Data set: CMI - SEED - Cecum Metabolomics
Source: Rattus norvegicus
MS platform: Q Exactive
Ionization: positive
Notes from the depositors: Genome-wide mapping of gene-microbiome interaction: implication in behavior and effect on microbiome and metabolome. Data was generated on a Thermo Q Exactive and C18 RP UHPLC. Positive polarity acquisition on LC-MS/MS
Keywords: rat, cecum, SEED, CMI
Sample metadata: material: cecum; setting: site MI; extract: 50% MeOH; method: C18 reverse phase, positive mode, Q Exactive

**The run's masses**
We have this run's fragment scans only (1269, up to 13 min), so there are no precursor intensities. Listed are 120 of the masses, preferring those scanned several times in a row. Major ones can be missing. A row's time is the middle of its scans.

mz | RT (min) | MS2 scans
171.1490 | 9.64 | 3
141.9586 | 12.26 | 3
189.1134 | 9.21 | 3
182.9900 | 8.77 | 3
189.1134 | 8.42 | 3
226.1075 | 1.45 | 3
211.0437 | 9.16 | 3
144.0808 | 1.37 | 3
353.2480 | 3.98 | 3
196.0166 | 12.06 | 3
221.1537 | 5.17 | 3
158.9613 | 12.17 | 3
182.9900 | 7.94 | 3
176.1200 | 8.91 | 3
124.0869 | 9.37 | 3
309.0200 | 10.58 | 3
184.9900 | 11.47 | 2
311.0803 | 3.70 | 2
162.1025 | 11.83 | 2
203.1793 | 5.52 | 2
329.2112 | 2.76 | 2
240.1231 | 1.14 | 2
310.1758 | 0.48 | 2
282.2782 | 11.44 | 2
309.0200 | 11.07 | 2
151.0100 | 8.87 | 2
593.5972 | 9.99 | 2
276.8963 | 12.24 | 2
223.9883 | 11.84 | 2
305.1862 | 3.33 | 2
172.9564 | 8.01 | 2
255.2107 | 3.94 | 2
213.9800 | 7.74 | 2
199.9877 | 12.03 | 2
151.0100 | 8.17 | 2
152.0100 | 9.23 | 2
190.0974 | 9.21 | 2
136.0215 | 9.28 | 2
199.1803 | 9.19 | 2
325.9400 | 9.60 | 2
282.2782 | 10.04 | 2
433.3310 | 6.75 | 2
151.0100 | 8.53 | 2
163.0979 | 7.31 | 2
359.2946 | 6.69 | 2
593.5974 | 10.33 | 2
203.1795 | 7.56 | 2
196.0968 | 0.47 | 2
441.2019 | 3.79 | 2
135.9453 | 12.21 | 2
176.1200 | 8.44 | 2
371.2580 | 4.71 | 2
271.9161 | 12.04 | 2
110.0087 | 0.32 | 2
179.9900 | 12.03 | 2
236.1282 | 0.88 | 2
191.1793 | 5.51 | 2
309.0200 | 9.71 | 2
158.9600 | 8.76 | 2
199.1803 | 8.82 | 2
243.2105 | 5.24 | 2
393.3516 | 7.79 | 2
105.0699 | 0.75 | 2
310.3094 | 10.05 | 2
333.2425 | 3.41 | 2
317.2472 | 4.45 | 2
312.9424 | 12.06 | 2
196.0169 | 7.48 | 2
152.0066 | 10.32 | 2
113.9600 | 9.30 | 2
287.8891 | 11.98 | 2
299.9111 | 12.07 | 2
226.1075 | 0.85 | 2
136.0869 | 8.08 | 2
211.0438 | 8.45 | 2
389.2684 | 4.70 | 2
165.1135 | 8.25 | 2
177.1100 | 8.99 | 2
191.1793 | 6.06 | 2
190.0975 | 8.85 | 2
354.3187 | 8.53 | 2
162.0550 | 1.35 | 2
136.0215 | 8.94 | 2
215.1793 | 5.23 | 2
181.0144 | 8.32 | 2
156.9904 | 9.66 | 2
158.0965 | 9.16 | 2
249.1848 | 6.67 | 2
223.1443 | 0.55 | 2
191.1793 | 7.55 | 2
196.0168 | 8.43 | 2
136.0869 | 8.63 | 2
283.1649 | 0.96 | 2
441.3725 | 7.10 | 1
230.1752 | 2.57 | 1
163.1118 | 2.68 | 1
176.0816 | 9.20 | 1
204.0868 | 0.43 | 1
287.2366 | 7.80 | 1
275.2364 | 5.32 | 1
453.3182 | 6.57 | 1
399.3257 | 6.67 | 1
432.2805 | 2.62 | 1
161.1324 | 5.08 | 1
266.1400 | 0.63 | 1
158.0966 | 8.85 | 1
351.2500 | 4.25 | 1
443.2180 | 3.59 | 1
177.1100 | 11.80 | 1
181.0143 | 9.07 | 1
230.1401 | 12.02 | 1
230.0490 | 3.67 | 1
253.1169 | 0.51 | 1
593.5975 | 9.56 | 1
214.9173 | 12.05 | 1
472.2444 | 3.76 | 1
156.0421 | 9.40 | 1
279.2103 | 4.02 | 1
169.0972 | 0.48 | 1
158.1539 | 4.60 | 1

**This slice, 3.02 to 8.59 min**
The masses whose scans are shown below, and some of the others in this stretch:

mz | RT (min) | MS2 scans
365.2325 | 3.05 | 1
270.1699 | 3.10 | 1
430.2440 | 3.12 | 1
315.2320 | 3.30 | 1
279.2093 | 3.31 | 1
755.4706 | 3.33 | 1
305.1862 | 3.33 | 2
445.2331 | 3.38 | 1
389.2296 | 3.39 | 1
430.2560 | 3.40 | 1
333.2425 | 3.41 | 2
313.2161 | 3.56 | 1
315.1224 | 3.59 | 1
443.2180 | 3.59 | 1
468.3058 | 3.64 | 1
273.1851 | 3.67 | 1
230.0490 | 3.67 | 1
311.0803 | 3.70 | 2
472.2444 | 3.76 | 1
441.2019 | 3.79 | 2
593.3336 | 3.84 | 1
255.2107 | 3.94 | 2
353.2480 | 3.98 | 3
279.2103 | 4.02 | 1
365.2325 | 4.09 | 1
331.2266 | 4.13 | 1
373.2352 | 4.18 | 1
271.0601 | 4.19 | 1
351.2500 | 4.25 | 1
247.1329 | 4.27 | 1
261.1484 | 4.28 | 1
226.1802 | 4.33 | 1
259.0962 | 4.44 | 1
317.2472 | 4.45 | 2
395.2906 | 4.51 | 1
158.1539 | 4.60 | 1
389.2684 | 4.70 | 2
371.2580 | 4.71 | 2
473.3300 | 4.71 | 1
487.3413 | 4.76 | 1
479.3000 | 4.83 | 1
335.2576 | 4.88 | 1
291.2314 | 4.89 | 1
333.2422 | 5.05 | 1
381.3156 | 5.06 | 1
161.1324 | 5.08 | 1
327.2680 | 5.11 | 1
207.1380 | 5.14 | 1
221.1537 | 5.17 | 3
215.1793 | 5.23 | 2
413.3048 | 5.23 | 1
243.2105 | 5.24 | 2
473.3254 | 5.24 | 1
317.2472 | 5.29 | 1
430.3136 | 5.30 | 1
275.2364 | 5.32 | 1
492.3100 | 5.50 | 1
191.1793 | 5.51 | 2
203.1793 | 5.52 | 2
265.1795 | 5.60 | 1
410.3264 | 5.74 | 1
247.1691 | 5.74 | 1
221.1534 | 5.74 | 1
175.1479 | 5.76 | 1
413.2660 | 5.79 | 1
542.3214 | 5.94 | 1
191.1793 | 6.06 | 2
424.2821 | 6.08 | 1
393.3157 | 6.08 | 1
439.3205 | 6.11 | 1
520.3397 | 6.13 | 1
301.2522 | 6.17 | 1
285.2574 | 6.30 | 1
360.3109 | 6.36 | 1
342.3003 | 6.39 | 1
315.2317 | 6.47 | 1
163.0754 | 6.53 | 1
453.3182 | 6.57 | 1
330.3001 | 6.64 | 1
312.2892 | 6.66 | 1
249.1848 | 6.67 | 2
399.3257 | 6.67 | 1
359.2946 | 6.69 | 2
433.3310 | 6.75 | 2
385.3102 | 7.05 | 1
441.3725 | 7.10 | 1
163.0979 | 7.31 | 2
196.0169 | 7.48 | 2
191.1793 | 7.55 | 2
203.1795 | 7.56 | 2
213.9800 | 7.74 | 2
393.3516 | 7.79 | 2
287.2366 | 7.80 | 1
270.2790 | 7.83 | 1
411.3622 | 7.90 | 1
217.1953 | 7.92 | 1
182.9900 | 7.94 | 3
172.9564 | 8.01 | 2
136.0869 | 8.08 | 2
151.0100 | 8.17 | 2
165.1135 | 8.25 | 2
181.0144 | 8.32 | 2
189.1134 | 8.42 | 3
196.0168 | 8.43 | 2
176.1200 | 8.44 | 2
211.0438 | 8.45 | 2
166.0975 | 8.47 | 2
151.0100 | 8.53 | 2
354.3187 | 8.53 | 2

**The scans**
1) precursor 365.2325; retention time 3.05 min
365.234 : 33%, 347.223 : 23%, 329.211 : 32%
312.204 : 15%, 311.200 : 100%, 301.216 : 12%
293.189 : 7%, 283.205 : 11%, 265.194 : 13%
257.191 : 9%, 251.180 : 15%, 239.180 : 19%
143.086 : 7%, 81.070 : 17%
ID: Likely formula C21H32O5 ([M+H]+, ion C21H33O5+). (p = 0.86).
Ranked candidates for C21H32O5 [M+H]+: 3a,11b,21-Trihydroxy-20-oxo-5b-pregnan-18-al, CC12CCC(O)CC1CCC1C2C(O)CC2(C=O)C(C(=O)CO)CCC12, p=0.27; Tetrahydrocortisone, CC12CCC(O)CC1CCC1C2C(=O)CC2(C)C1CCC2(O)C(=O)CO, p=0.16; Tetrahydroaldosterone, CC12CCC(O)CC1CCC1C2C2CC3(C(O)O2)C(C(=O)CO)CCC13, p=0.05; something else, p=0.52
Annotated peaks: 81.070 C6H9+; 143.086 C11H11+; 239.180 C18H23+; 251.180 C19H23+; 265.194 C20H25+; 283.205 C20H27O+; 293.189 C21H25O+; 301.216 C20H29O2+ loss of CH2O2 + H2O; 311.200 C21H27O2+ loss of 3 H2O; 329.211 C21H29O3+ loss of 2 H2O; 365.234 C21H33O5+ precursor

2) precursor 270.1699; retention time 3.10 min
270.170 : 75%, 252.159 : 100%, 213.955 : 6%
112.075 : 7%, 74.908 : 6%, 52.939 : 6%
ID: Likely formula C14H23NO4 ([M+H]+, ion C14H24NO4+). (p = 0.76).
Annotated peaks: 112.075 C6H10NO+ loss of C8H14O3; 252.159 C14H22NO3+ loss of H2O; 270.170 C14H24NO4+ precursor

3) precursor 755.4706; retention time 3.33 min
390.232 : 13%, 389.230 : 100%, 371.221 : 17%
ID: The ion is C42H68NaO10+. (p = 0.95).
Annotated peaks: 371.221 C23H31O4+; 389.230 C21H34NaO5+

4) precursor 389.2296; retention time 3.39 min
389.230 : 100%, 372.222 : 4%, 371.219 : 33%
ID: Tentatively Arbaprostil, CCCCCC(C)(O)C=CC1C(O)CC(=O)C1CC=CCCCC(=O)O (C21H34O5, [M+Na]+). (p = 0.65).
Ranked candidates for C21H34O5 [M+Na]+: Arbaprostil, CCCCCC(C)(O)C=CC1C(O)CC(=O)C1CC=CCCCC(=O)O, p=0.65; Prostaglandin E2 methyl ester, CCCCCC(O)C=CC1C(O)CC(=O)C1CC=CCCCC(=O)OC, p=0.04; CCCCCC(O)C=CC1C(CCCCCCC(=O)O)=C(C=O)CC1O, p=0.03; something else, p=0.28
Annotated peaks: 371.219 C21H32NaO4+ loss of H2O; 389.230 C21H34NaO5+ precursor

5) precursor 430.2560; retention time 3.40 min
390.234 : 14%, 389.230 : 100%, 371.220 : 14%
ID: The ion is C23H37NNaO5+. This ion alone may not settle the call. (p = 0.95).
Annotated peaks: 371.220 C21H32NaO4+ loss of C2H5NO; 389.230 C21H34NaO5+ loss of C2H3N

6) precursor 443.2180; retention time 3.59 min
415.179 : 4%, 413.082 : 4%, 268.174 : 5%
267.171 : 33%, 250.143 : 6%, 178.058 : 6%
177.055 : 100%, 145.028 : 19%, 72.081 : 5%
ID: The ion is C24H31N2O6+. (p = 0.95).
Annotated peaks: 72.081 C4H10N+; 145.028 C9H5O2+; 177.055 C10H9O3+; 250.143 C14H20NO3+ loss of C10H11NO3; 267.171 C14H23N2O3+ loss of C10H8O3

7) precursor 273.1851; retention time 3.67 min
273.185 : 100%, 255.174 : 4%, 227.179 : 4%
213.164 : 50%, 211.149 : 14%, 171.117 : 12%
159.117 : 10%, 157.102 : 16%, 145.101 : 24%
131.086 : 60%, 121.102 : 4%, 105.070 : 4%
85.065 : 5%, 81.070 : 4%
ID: The ion is C18H25O2+. (p = 1.00).
Ranked candidates for C18H24O2 [M+H]+: CC1(CC(=O)O)CCCC2(C)c3ccccc3CCC12 (in silico), p=0.09; COC(=O)C1(C)CCCC2(C)c3ccccc3CCC12, p=0.04; Cc1ccc2c(c1)C1(C)CCCC(C)(C(=O)O)C1CC2, p=0.03; something else, p=0.84
Annotated peaks: 81.070 C6H9+ loss of C12H16O2; 85.065 C5H9O+ loss of C13H16O; 105.070 C8H9+ loss of C10H16O2; 121.102 C9H13+ loss of C9H12O2; 131.086 C10H11+ loss of C8H14O2; 145.101 C11H13+ loss of C7H12O2; 157.102 C12H13+ loss of C6H12O2; 159.117 C12H15+ loss of C6H10O2; 171.117 C13H15+ loss of C5H10O2; 211.149 C16H19+ loss of C2H6O2; 213.164 C16H21+ loss of C2H4O2; 227.179 C17H23+ loss of CH2O2; 255.174 C18H23O+ loss of H2O; 273.185 C18H25O2+ precursor

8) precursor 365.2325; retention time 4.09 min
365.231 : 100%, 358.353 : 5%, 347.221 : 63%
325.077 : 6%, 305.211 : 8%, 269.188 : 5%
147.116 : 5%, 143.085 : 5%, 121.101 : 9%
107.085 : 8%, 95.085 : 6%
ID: The ion is C21H33O5+. (p = 1.00).
Ranked candidates for C21H32O5 [M+H]+: Tetrahydrocortisone, CC12CCC(O)CC1CCC1C2C(=O)CC2(C)C1CCC2(O)C(=O)CO, p=0.38; Tetrahydroaldosterone, CC12CCC(O)CC1CCC1C2C2CC3(C(O)O2)C(C(=O)CO)CCC13, p=0.13; CC12OC3C4C5(C)CCC(O)CC5CCC4(O1)C1(O)CCC2C1(C)C3O, p=0.04; something else, p=0.45
Annotated peaks: 95.085 C7H11+; 107.085 C8H11+; 121.101 C9H13+; 143.085 C11H11+; 147.116 C11H15+; 305.211 C19H29O3+ loss of C2H4O2; 347.221 C21H31O4+ loss of H2O; 365.231 C21H33O5+ precursor

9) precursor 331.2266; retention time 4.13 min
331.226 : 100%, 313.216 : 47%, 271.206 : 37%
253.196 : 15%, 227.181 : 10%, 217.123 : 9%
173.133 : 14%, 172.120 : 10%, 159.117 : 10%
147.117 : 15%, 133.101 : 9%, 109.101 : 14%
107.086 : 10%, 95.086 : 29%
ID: The ion is C21H31O3+. (p = 0.99).
Annotated peaks: 95.086 C7H11+; 107.086 C8H11+; 109.101 C8H13+; 133.101 C10H13+ loss of C11H18O3; 147.117 C11H15+ loss of C10H16O3; 159.117 C12H15+ loss of C9H16O3; 173.133 C13H17+ loss of C8H14O3; 217.123 C14H17O2+ loss of C7H14O; 253.196 C19H25+ loss of C2H6O3; 271.206 C19H27O+ loss of C2H4O2; 313.216 C21H29O2+ loss of H2O; 331.226 C21H31O3+ precursor

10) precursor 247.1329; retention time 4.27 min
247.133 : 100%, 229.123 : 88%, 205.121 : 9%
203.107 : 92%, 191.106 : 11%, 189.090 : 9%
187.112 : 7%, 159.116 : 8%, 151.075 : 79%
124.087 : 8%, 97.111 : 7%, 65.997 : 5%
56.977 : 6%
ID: Gamma-CEHC, C15H20O4, [M+H-H2O]+, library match (level 2). SMILES Cc1c(O)cc2c(c1C)OC(C)(CCC(=O)O)CC2.
Annotated peaks: 151.075 C9H11O2+ loss of C6H8O; 187.112 C13H15O+ loss of C2H4O2; 191.106 C12H15O2+ from *C1(C)CCc2cc(O)c(C)c(C)c2O1; 203.107 C13H15O2+ loss of C2H4O; 229.123 C15H17O2+ loss of H2O; 247.133 C15H19O3+ precursor

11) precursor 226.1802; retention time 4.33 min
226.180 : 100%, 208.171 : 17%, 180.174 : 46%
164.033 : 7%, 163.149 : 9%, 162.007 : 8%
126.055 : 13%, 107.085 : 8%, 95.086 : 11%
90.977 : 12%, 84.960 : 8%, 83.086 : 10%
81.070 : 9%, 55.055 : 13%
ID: The ion is C13H24NO2+. (p = 1.00).
Annotated peaks: 55.055 C4H7+ loss of C9H17NO2; 81.070 C6H9+ loss of C7H15NO2; 83.086 C6H11+ loss of C7H13NO2; 95.086 C7H11+ loss of C6H13NO2; 107.085 C8H11+ loss of C5H13NO2; 126.055 C6H8NO2+ loss of C7H16; 180.174 C12H22N+ loss of CH2O2; 208.171 C13H22NO+ loss of H2O; 226.180 C13H24NO2+ precursor

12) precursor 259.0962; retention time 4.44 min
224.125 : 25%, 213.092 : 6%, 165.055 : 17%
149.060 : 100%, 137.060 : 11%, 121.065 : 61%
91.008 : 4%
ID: The ion is C15H15O4+. (p = 1.00).
Annotated peaks: 121.065 C8H9O+ loss of C7H6O3; 137.060 C8H9O2+ loss of C7H6O2; 149.060 C9H9O2+ loss of C6H6O2; 165.055 C9H9O3+ loss of C6H6O; 213.092 C14H13O2+ loss of CH2O2

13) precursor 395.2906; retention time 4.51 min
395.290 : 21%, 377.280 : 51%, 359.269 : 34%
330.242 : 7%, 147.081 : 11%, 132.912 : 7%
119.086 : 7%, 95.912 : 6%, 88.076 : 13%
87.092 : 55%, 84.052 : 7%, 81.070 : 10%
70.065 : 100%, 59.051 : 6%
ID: Likely formula C22H38N2O4 ([M+H]+, ion C22H39N2O4+). (p = 0.81).
Annotated peaks: 70.065 C4H8N+; 81.070 C6H9+; 87.092 C4H11N2+; 88.076 C4H10NO+; 119.086 C9H11+; 147.081 C10H11O+; 359.269 C22H35N2O2+ loss of 2 H2O; 377.280 C22H37N2O3+ loss of H2O; 395.290 C22H39N2O4+ precursor

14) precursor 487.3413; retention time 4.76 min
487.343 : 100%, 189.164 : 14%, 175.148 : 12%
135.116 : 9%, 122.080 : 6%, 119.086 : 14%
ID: The ion is C30H47O5+. (p = 0.98). Class: Prenol lipids.
Ranked candidates for C30H46O5 [M+H]+: CC1(C)CCC2(C(=O)O)C(=C3CCC4C5(C)CCC(O)C(C)(C=O)C5CCC4(C)C3(C)CC2O)C1, p=0.07; CC1(C(=O)O)CCC2(C)CCC3(C)C(=CCC4C5(C)CCC(O)C(C)(C(=O)O)C5CCC43C)C2C1, p=0.06; something else, p=0.87
Annotated peaks: 119.086 C9H11+; 135.116 C10H15+; 175.148 C13H19+; 189.164 C14H21+; 487.343 C30H47O5+ precursor

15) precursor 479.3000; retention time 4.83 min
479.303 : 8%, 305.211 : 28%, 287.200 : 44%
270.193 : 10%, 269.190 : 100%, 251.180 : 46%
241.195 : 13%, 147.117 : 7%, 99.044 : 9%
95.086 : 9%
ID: Likely formula C27H42O7 ([M+H]+, ion C27H43O7+). (p = 0.98).
Annotated peaks: 95.086 C7H11+; 99.044 C5H7O2+; 147.117 C11H15+; 241.195 C18H25+; 251.180 C19H23+; 269.190 C19H25O+; 287.200 C19H27O2+ loss of C8H16O5; 305.211 C19H29O3+ loss of C8H14O4; 479.303 C27H43O7+ precursor

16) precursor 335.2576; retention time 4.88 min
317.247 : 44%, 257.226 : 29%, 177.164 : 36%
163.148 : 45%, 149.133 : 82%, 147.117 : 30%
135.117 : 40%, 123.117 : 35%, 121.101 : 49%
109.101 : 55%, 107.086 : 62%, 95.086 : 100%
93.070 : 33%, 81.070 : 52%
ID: The ion is C21H35O3+. (p = 1.00).
Annotated peaks: 81.070 C6H9+; 93.070 C7H9+; 95.086 C7H11+; 107.086 C8H11+; 109.101 C8H13+; 121.101 C9H13+; 123.117 C9H15+; 135.117 C10H15+; 147.117 C11H15+ loss of C10H20O3; 149.133 C11H17+ loss of C10H18O3; 163.148 C12H19+ loss of C9H16O3; 177.164 C13H21+ loss of C8H14O3; 257.226 C19H29+ loss of C2H6O3; 317.247 C21H33O2+ loss of H2O

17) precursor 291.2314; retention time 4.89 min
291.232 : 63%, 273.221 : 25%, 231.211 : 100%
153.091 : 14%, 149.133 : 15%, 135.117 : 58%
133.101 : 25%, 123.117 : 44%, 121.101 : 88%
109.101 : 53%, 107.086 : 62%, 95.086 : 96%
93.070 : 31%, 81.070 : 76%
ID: The ion is C19H31O2+. (p = 0.99).
Ranked candidates: CC12CCC3C(CCC4CCCCC43C)C1CC(=O)OC2 as [M+H]+, p=0.24; CC1(O)CCC2C(CCC3CCCCC32C)C1CCC(=O)O as [M+H-H2O]+, p=0.03; something else, p=0.73
Annotated peaks: 81.070 C6H9+; 93.070 C7H9+ loss of C12H22O2; 95.086 C7H11+ loss of C12H20O2; 107.086 C8H11+ loss of C11H20O2; 109.101 C8H13+ loss of C11H18O2; 121.101 C9H13+ loss of C10H18O2; 123.117 C9H15+ loss of C10H16O2; 133.101 C10H13+ loss of C9H18O2; 135.117 C10H15+ loss of C9H16O2; 149.133 C11H17+ loss of C8H14O2; 153.091 C9H13O2+ loss of C10H18; 231.211 C17H27+ loss of C2H4O2; 273.221 C19H29O+ loss of H2O; 291.232 C19H31O2+ precursor

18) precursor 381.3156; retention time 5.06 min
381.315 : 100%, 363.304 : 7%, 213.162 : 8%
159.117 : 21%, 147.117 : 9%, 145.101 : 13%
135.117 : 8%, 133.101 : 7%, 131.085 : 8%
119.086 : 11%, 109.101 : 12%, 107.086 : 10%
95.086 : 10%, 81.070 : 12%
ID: The ion is C27H41O+. (p = 1.00).
Annotated peaks: 81.070 C6H9+; 95.086 C7H11+; 107.086 C8H11+; 109.101 C8H13+; 119.086 C9H11+; 131.085 C10H11+; 133.101 C10H13+; 135.117 C10H15+; 145.101 C11H13+; 147.117 C11H15+; 159.117 C12H15+; 363.304 C27H39+ loss of H2O; 381.315 C27H41O+ precursor

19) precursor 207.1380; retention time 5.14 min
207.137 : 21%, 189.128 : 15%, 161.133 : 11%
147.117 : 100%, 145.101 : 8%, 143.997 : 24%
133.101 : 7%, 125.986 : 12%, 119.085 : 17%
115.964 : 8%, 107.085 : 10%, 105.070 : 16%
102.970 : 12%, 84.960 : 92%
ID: The ion is C13H19O2+. (p = 1.00).
Annotated peaks: 105.070 C8H9+ loss of C5H10O2; 107.085 C8H11+ loss of C5H8O2; 119.085 C9H11+ loss of C4H8O2; 133.101 C10H13+ loss of C3H6O2; 145.101 C11H13+ loss of C2H6O2; 147.117 C11H15+ loss of C2H4O2; 161.133 C12H17+ loss of CH2O2; 189.128 C13H17O+ loss of H2O; 207.137 C13H19O2+ precursor

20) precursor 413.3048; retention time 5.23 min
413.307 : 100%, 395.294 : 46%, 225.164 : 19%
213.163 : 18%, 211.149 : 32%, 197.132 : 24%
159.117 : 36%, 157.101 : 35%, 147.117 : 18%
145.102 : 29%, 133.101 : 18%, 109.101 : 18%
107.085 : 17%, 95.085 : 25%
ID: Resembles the [M+H-2H2O]+ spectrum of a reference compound (CC(CCC(O)C(C)C(=O)O)C1CCC2C3C(O)CC4CC(O)CCC4(C)C3CCC12C, m/z 415.3207); the precursor differs by -H2. That gives C27H41O3+. The link is tentative.
Annotated peaks: 95.085 C7H11+; 107.085 C8H11+; 109.101 C8H13+; 133.101 C10H13+; 145.102 C11H13+; 147.117 C11H15+; 157.101 C12H13+; 159.117 C12H15+; 197.132 C15H17+; 211.149 C16H19+; 213.163 C16H21+; 225.164 C17H21+ loss of C10H20O3; 395.294 C27H39O2+ loss of H2O; 413.307 C27H41O3+ precursor

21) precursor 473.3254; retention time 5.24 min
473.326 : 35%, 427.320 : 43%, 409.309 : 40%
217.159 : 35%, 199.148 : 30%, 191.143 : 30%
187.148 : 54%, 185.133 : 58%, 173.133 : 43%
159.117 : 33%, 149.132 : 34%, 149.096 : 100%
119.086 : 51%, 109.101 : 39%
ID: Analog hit: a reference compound | C=C(C)C1CCC2(C(=O)O)CCC3(C)C(CCC4C5(C)CCC(=O)C(C)(C)C5C(O)CC43C)C12 | [M+H]+ | delta +1.9793 | +O -CH2. That gives C29H44O5 ([M+H]+). The link is tentative.
Annotated peaks: 109.101 C8H13+; 119.086 C9H11+; 149.096 C10H13O+; 149.132 C11H17+; 159.117 C12H15+; 173.133 C13H17+; 185.133 C14H17+; 187.148 C14H19+; 191.143 C13H19O+; 199.148 C15H19+; 217.159 C15H21O+; 409.309 C28H41O2+ loss of CH2O2 + H2O; 473.326 C29H45O5+ precursor

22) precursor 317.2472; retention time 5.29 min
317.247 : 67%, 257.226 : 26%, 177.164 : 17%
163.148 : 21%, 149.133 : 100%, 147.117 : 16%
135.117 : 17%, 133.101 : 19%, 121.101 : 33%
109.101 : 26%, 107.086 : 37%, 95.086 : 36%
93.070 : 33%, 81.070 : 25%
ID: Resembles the [M+H-H2O]+ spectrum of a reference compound (CC(=CCCC(C)C1CCC(C)C12CC=C(C)C(O)C2)CO, m/z 289.2526); the precursor differs by +CO. That gives C21H33O2+. The link is tentative.
Annotated peaks: 81.070 C6H9+; 93.070 C7H9+; 95.086 C7H11+; 107.086 C8H11+; 109.101 C8H13+; 121.101 C9H13+ loss of C12H20O2; 133.101 C10H13+ loss of C11H20O2; 135.117 C10H15+ loss of C11H18O2; 147.117 C11H15+ loss of C10H18O2; 149.133 C11H17+ loss of C10H16O2; 163.148 C12H19+ loss of C9H14O2; 177.164 C13H21+ loss of C8H12O2; 317.247 C21H33O2+ precursor

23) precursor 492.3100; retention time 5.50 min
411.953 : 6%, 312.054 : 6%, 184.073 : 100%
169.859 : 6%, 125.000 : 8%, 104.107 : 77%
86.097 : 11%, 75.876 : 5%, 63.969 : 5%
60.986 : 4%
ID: Lipid: LPC 16:2 (C24H46NO7P, [M+H]+).
Annotated peaks: 86.097 C5H12N+; 104.107 C5H14NO+; 125.000 C2H6O4P+; 184.073 C5H15NO4P+

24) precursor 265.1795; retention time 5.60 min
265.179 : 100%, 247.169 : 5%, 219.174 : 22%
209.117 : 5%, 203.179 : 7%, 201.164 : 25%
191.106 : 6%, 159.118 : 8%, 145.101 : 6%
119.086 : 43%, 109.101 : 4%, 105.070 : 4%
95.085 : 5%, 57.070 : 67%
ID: The ion is C16H25O3+. (p = 0.99).
Annotated peaks: 57.070 C4H9+; 95.085 C7H11+ loss of C9H14O3; 105.070 C8H9+ loss of C8H16O3; 109.101 C8H13+ loss of C8H12O3; 119.086 C9H11+ loss of C7H14O3; 145.101 C11H13+ loss of C5H12O3; 159.118 C12H15+ loss of C4H10O3; 191.106 C12H15O2+ loss of C4H10O; 201.164 C15H21+ loss of CH2O2 + H2O; 203.179 C15H23+ loss of CH2O3; 209.117 C12H17O3+ loss of C4H8; 219.174 C15H23O+ loss of CH2O2; 247.169 C16H23O2+ loss of H2O; 265.179 C16H25O3+ precursor

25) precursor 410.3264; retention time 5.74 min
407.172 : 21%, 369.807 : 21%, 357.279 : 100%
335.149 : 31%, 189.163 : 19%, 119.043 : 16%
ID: The ion is C24H44NO4+. (p = 0.97). Class: Steroids and steroid derivatives.
Ranked candidates for C24H40O4 [M+NH4]+: Hyodeoxycholic acid, CC(CCC(=O)O)C1CCC2C3CC(O)C4CC(O)CCC4(C)C3CCC12C, p=0.29; Isodeoxycholic acid, CC(CCC(=O)O)C1CCC2C3C(O)CC4CCCCC4(C)C3CC(O)C12C, p=0.04; Deoxycholic acid, CC(CCC(=O)O)C1CCC2C3CCC4CC(O)CCC4(C)C3CC(O)C12C, p=0.03; something else, p=0.64
Annotated peaks: 189.163 C14H21+; 357.279 C24H37O2+ loss of 2 H2O + NH3

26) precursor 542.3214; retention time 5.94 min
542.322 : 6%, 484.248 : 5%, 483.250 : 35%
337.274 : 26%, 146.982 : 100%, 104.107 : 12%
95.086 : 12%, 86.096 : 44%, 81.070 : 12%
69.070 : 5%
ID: Likely formula C26H50NO7P ([M+Na]+, ion C26H50NNaO7P+). (p = 0.95).
Annotated peaks: 69.070 C5H9+; 81.070 C6H9+; 86.096 C5H12N+; 95.086 C7H11+; 104.107 C5H14NO+; 146.982 C2H5NaO4P+; 337.274 C21H37O3+; 542.322 C26H50NNaO7P+ precursor

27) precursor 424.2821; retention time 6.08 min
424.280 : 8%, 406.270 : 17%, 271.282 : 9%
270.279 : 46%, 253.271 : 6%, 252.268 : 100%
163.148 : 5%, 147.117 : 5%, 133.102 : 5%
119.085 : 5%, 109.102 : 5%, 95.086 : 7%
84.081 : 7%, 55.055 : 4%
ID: Likely formula C20H42NO6P ([M+H]+, ion C20H43NO6P+). (p = 0.88). Class: Glycerophospholipids.
Annotated peaks: 55.055 C4H7+; 84.081 C5H10N+; 95.086 C7H11+; 109.102 C8H13+; 119.085 C9H11+; 133.102 C10H13+; 147.117 C11H15+; 163.148 C12H19+; 252.268 C17H34N+ loss of C3H9O6P; 270.279 C17H36NO+ loss of C3H7O5P; 424.280 C20H43NO6P+ precursor

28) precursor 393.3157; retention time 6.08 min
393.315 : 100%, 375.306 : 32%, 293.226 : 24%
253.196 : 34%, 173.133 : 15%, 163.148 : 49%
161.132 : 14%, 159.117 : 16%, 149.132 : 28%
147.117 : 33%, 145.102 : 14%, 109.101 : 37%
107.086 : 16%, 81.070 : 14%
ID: The ion is C28H41O+. (p = 0.90).
Annotated peaks: 81.070 C6H9+; 107.086 C8H11+; 109.101 C8H13+; 145.102 C11H13+; 147.117 C11H15+; 149.132 C11H17+; 159.117 C12H15+; 161.132 C12H17+; 163.148 C12H19+; 173.133 C13H17+; 253.196 C19H25+ loss of C9H16O; 293.226 C22H29+ loss of C6H12O; 375.306 C28H39+ loss of H2O; 393.315 C28H41O+ precursor

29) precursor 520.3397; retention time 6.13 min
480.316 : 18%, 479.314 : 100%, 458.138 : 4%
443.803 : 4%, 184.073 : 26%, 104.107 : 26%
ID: The ion is C26H51NO7P+. (p = 0.95).
Annotated peaks: 104.107 C5H14NO+; 184.073 C5H15NO4P+; 479.314 C24H48O7P+ loss of C2H3N

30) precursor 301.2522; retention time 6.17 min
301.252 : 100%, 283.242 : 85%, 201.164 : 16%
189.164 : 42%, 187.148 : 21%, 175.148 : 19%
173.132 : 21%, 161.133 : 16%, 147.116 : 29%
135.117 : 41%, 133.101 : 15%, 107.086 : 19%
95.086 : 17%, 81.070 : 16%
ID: The ion is C21H33O+. (p = 1.00).
Annotated peaks: 81.070 C6H9+; 95.086 C7H11+; 107.086 C8H11+ loss of C13H22O; 133.101 C10H13+ loss of C11H20O; 135.117 C10H15+ loss of C11H18O; 147.116 C11H15+ loss of C10H18O; 161.133 C12H17+ loss of C9H16O; 173.132 C13H17+ loss of C8H16O; 175.148 C13H19+ loss of C8H14O; 187.148 C14H19+ loss of C7H14O; 189.164 C14H21+ loss of C7H12O; 201.164 C15H21+ loss of C6H12O; 283.242 C21H31+ loss of H2O; 301.252 C21H33O+ precursor

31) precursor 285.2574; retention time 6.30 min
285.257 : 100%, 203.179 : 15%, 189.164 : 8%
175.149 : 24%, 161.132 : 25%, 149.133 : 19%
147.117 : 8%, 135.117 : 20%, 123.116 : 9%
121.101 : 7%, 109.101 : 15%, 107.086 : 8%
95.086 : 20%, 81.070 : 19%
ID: The ion is C21H33+. (p = 1.00).
Ranked candidates: pregnanediol, CC(O)C1CCC2C3CCC4CC(O)CCC4(C)C3CCC12C as [M+H-2H2O]+, p=0.46; 5alpha-pregnene-3beta-ol, C=CC1CCC2C3CCC4CC(O)CCC4(C)C3CCC12C as [M+H-H2O]+, p=0.04; something else, p=0.50
Annotated peaks: 81.070 C6H9+; 95.086 C7H11+ loss of C14H22; 107.086 C8H11+ loss of C13H22; 109.101 C8H13+ loss of C13H20; 121.101 C9H13+ loss of C12H20; 123.116 C9H15+ loss of C12H18; 135.117 C10H15+ loss of C11H18; 147.117 C11H15+ loss of C10H18; 149.133 C11H17+ loss of C10H16; 161.132 C12H17+ loss of C9H16; 175.149 C13H19+ loss of C8H14; 189.164 C14H21+ loss of C7H12; 203.179 C15H23+ loss of C6H10; 285.257 C21H33+ precursor

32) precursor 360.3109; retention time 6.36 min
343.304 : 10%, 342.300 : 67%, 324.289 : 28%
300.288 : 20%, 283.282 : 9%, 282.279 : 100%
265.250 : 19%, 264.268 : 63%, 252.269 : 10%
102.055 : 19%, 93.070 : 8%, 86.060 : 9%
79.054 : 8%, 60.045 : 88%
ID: Lipid Cer 20:0;O3 (C20H41NO4, [M+H]+), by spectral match.
Annotated peaks: 60.045 C2H6NO+; 79.054 C6H7+; 86.060 C4H8NO+; 93.070 C7H9+; 102.055 C4H8NO2+; 252.269 C17H34N+ loss of C3H8O4; 264.268 C18H34N+; 282.279 C18H36NO+ loss of C2H6O3; 324.289 C20H38NO2+ loss of 2 H2O; 342.300 C20H40NO3+ loss of H2O

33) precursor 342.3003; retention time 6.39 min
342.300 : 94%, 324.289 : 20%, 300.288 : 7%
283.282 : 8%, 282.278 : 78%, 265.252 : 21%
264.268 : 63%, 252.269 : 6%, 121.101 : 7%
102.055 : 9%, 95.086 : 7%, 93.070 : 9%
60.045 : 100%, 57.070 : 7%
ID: Appears at about the same time as scan 32, and together they fit one molecule, C20H41NO4, as [M+H]+ there and [M+H-H2O]+ here. So this ion is probably C20H40NO3+.
Annotated peaks: 57.070 C4H9+; 60.045 C2H6NO+; 93.070 C7H9+; 95.086 C7H11+; 102.055 C4H8NO2+; 121.101 C9H13+; 252.269 C17H34N+ loss of C3H6O3; 264.268 C18H34N+ loss of C2H6O3; 265.252 C18H33O+ loss of C2H7NO2; 282.278 C18H36NO+ loss of C2H4O2; 324.289 C20H38NO2+ loss of H2O; 342.300 C20H40NO3+ precursor

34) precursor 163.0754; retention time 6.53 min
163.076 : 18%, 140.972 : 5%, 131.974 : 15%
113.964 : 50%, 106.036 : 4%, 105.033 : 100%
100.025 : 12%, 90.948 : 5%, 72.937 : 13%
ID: The ion is C10H11O2+. (p = 0.92).
Annotated peaks: 105.033 C7H5O+ loss of C3H6O; 163.076 C10H11O2+ precursor

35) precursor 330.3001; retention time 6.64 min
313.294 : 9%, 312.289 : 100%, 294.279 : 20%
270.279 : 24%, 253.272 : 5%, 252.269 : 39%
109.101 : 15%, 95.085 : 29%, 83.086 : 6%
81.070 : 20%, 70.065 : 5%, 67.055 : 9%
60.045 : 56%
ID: Likely formula C19H39NO3 ([M+H]+, ion C19H40NO3+). (p = 0.99).
Annotated peaks: 60.045 C2H6NO+; 67.055 C5H7+; 70.065 C4H8N+; 81.070 C6H9+; 83.086 C6H11+; 95.085 C7H11+; 109.101 C8H13+; 252.269 C17H34N+ loss of C2H6O3; 270.279 C17H36NO+ loss of C2H4O2; 294.279 C19H36NO+ loss of 2 H2O; 312.289 C19H38NO2+ loss of H2O

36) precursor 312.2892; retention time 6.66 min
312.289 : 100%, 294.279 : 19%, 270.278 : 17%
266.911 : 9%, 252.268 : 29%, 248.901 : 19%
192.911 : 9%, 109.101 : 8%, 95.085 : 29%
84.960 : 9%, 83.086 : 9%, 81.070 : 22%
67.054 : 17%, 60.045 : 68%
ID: Comes out with scan 35, and the two masses fit one molecule, C19H39NO3, as [M+H]+ there and [M+H-H2O]+ here. That would make the ion C19H38NO2+.
Annotated peaks: 60.045 C2H6NO+; 67.054 C5H7+; 81.070 C6H9+; 83.086 C6H11+; 95.085 C7H11+; 109.101 C8H13+; 252.268 C17H34N+ loss of C2H4O2; 270.278 C17H36NO+ loss of C2H2O; 294.279 C19H36NO+ loss of H2O; 312.289 C19H38NO2+ precursor

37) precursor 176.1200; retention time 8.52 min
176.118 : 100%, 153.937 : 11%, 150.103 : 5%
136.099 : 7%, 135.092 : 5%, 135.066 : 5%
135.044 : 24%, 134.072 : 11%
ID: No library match. No confident formula. By mass alone: 150.103 C8H12N3+, 134.072 C7H8N3+.

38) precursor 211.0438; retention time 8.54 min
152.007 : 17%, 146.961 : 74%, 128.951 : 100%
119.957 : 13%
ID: Likely inorganic or metal-containing ion. (p = 0.80)

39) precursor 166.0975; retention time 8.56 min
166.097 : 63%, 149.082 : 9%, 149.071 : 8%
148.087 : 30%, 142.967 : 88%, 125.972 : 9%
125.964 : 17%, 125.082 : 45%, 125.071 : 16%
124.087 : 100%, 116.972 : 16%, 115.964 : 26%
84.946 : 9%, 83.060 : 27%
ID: Likely formula C8H11N3O ([M+H]+, ion C8H12N3O+).

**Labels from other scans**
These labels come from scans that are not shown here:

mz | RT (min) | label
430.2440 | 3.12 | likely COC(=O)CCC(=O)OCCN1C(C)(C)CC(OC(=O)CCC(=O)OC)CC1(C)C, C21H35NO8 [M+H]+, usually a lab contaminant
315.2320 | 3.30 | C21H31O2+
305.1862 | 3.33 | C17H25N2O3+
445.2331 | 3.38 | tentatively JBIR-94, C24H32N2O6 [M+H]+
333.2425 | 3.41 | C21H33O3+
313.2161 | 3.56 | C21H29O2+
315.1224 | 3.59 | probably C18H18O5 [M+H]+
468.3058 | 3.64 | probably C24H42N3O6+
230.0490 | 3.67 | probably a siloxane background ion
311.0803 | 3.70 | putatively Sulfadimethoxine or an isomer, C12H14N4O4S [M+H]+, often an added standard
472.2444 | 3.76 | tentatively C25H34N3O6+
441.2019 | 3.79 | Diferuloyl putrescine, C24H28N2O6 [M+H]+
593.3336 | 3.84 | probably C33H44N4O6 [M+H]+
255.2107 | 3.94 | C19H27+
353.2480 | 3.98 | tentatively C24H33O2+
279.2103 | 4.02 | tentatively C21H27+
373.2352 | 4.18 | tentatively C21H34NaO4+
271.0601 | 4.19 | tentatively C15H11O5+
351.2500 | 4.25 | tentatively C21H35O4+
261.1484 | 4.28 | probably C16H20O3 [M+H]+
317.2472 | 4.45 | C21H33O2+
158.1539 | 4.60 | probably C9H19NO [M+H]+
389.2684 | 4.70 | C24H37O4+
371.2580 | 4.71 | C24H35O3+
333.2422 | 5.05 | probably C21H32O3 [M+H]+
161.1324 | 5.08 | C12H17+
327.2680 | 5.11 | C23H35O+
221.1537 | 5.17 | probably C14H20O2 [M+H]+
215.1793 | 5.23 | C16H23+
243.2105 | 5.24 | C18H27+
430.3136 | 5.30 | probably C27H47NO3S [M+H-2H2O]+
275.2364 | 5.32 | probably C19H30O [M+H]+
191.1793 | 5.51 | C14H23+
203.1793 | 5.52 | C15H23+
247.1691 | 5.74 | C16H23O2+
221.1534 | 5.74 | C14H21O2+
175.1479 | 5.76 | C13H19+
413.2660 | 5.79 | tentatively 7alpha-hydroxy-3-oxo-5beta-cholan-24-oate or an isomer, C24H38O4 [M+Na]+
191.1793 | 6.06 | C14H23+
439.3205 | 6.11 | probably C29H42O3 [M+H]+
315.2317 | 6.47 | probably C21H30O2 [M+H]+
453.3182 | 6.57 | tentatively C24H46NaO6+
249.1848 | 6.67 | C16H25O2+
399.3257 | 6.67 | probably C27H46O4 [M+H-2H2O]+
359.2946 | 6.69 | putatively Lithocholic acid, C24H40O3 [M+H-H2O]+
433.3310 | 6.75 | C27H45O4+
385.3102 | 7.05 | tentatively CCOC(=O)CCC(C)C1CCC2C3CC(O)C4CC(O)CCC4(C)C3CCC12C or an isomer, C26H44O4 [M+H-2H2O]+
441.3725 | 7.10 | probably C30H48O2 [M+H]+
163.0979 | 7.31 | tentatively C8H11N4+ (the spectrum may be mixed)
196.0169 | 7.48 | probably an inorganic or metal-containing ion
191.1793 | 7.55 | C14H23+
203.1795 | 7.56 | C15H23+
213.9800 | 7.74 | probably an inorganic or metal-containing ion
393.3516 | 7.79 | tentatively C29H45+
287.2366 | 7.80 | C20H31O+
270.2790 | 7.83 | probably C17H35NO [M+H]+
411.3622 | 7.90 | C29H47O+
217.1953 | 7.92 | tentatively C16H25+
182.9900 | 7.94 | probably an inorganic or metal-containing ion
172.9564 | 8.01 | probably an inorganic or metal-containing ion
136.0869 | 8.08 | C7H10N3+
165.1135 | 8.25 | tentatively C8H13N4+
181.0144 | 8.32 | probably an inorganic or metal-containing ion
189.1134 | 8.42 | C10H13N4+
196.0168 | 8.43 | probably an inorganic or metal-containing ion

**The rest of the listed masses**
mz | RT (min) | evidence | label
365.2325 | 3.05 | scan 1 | probably C21H32O5 [M+H]+
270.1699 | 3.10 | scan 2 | probably C14H23NO4 [M+H]+
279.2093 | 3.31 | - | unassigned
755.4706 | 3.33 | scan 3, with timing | probably [2M+Na]+ of the molecule that gives 389.2296 (tentatively Arbaprostil)
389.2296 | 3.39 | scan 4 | tentatively Arbaprostil, C21H34O5 [M+Na]+
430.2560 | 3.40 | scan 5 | probably C23H37NNaO5+
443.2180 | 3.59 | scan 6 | C24H31N2O6+
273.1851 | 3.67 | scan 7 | C18H25O2+
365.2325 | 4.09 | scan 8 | C21H33O5+
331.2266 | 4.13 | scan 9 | C21H31O3+
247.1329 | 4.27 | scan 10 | putatively Gamma-CEHC, C15H20O4 [M+H-H2O]+
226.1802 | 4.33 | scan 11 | C13H24NO2+
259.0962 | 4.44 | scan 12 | C15H15O4+
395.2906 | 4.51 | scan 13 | probably C22H38N2O4 [M+H]+
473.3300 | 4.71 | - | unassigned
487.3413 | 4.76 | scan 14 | C30H47O5+
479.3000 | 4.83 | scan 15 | probably C27H42O7 [M+H]+
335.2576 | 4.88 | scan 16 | C21H35O3+
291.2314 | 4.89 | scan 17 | C19H31O2+
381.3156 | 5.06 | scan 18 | C27H41O+
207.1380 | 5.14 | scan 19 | C13H19O2+
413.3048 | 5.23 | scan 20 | C27H41O3+
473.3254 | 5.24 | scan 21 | probably C29H44O5 [M+H]+
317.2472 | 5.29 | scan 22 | C21H33O2+
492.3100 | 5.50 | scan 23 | LPC 16:2, C24H46NO7P [M+H]+
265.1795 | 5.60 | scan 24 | C16H25O3+
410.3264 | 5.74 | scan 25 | C24H44NO4+
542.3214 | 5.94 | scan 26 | probably C26H50NO7P [M+Na]+
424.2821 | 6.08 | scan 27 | probably C20H42NO6P [M+H]+
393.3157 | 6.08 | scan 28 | C28H41O+
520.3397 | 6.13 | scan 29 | C26H51NO7P+
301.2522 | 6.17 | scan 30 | C21H33O+
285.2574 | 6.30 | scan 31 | C21H33+
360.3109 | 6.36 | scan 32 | putatively Cer 20:0;O3, C20H41NO4 [M+H]+
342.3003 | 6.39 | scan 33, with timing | probably [M+H-H2O]+ of the molecule that gives 360.3109 (putatively Cer 20:0;O3)
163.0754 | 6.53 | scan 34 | C10H11O2+
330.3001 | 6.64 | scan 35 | probably C19H39NO3 [M+H]+
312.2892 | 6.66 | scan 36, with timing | probably [M+H-H2O]+ of the molecule that gives 330.3001 (C19H39NO3)
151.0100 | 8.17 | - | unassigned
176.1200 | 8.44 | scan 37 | unassigned
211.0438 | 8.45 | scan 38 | probably an inorganic or metal-containing ion
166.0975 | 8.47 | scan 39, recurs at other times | probably C8H11N3O [M+H]+ (perhaps background, or a peak's tail)
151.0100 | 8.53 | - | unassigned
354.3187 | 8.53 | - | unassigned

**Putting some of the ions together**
- At 3.39 min, 2 masses probably come from one molecule, tentatively Arbaprostil (C21H34O5): 389.2296 [M+Na]+ and 755.4706 [2M+Na]+.
- At 6.36 min, 2 masses probably come from one molecule, putatively Cer 20:0;O3 (C20H41NO4): 360.3109 [M+H]+ and 342.3003 [M+H-H2O]+.
- At 6.64 min, 2 masses probably come from one molecule, C19H39NO3: 330.3001 [M+H]+ and 312.2892 [M+H-H2O]+.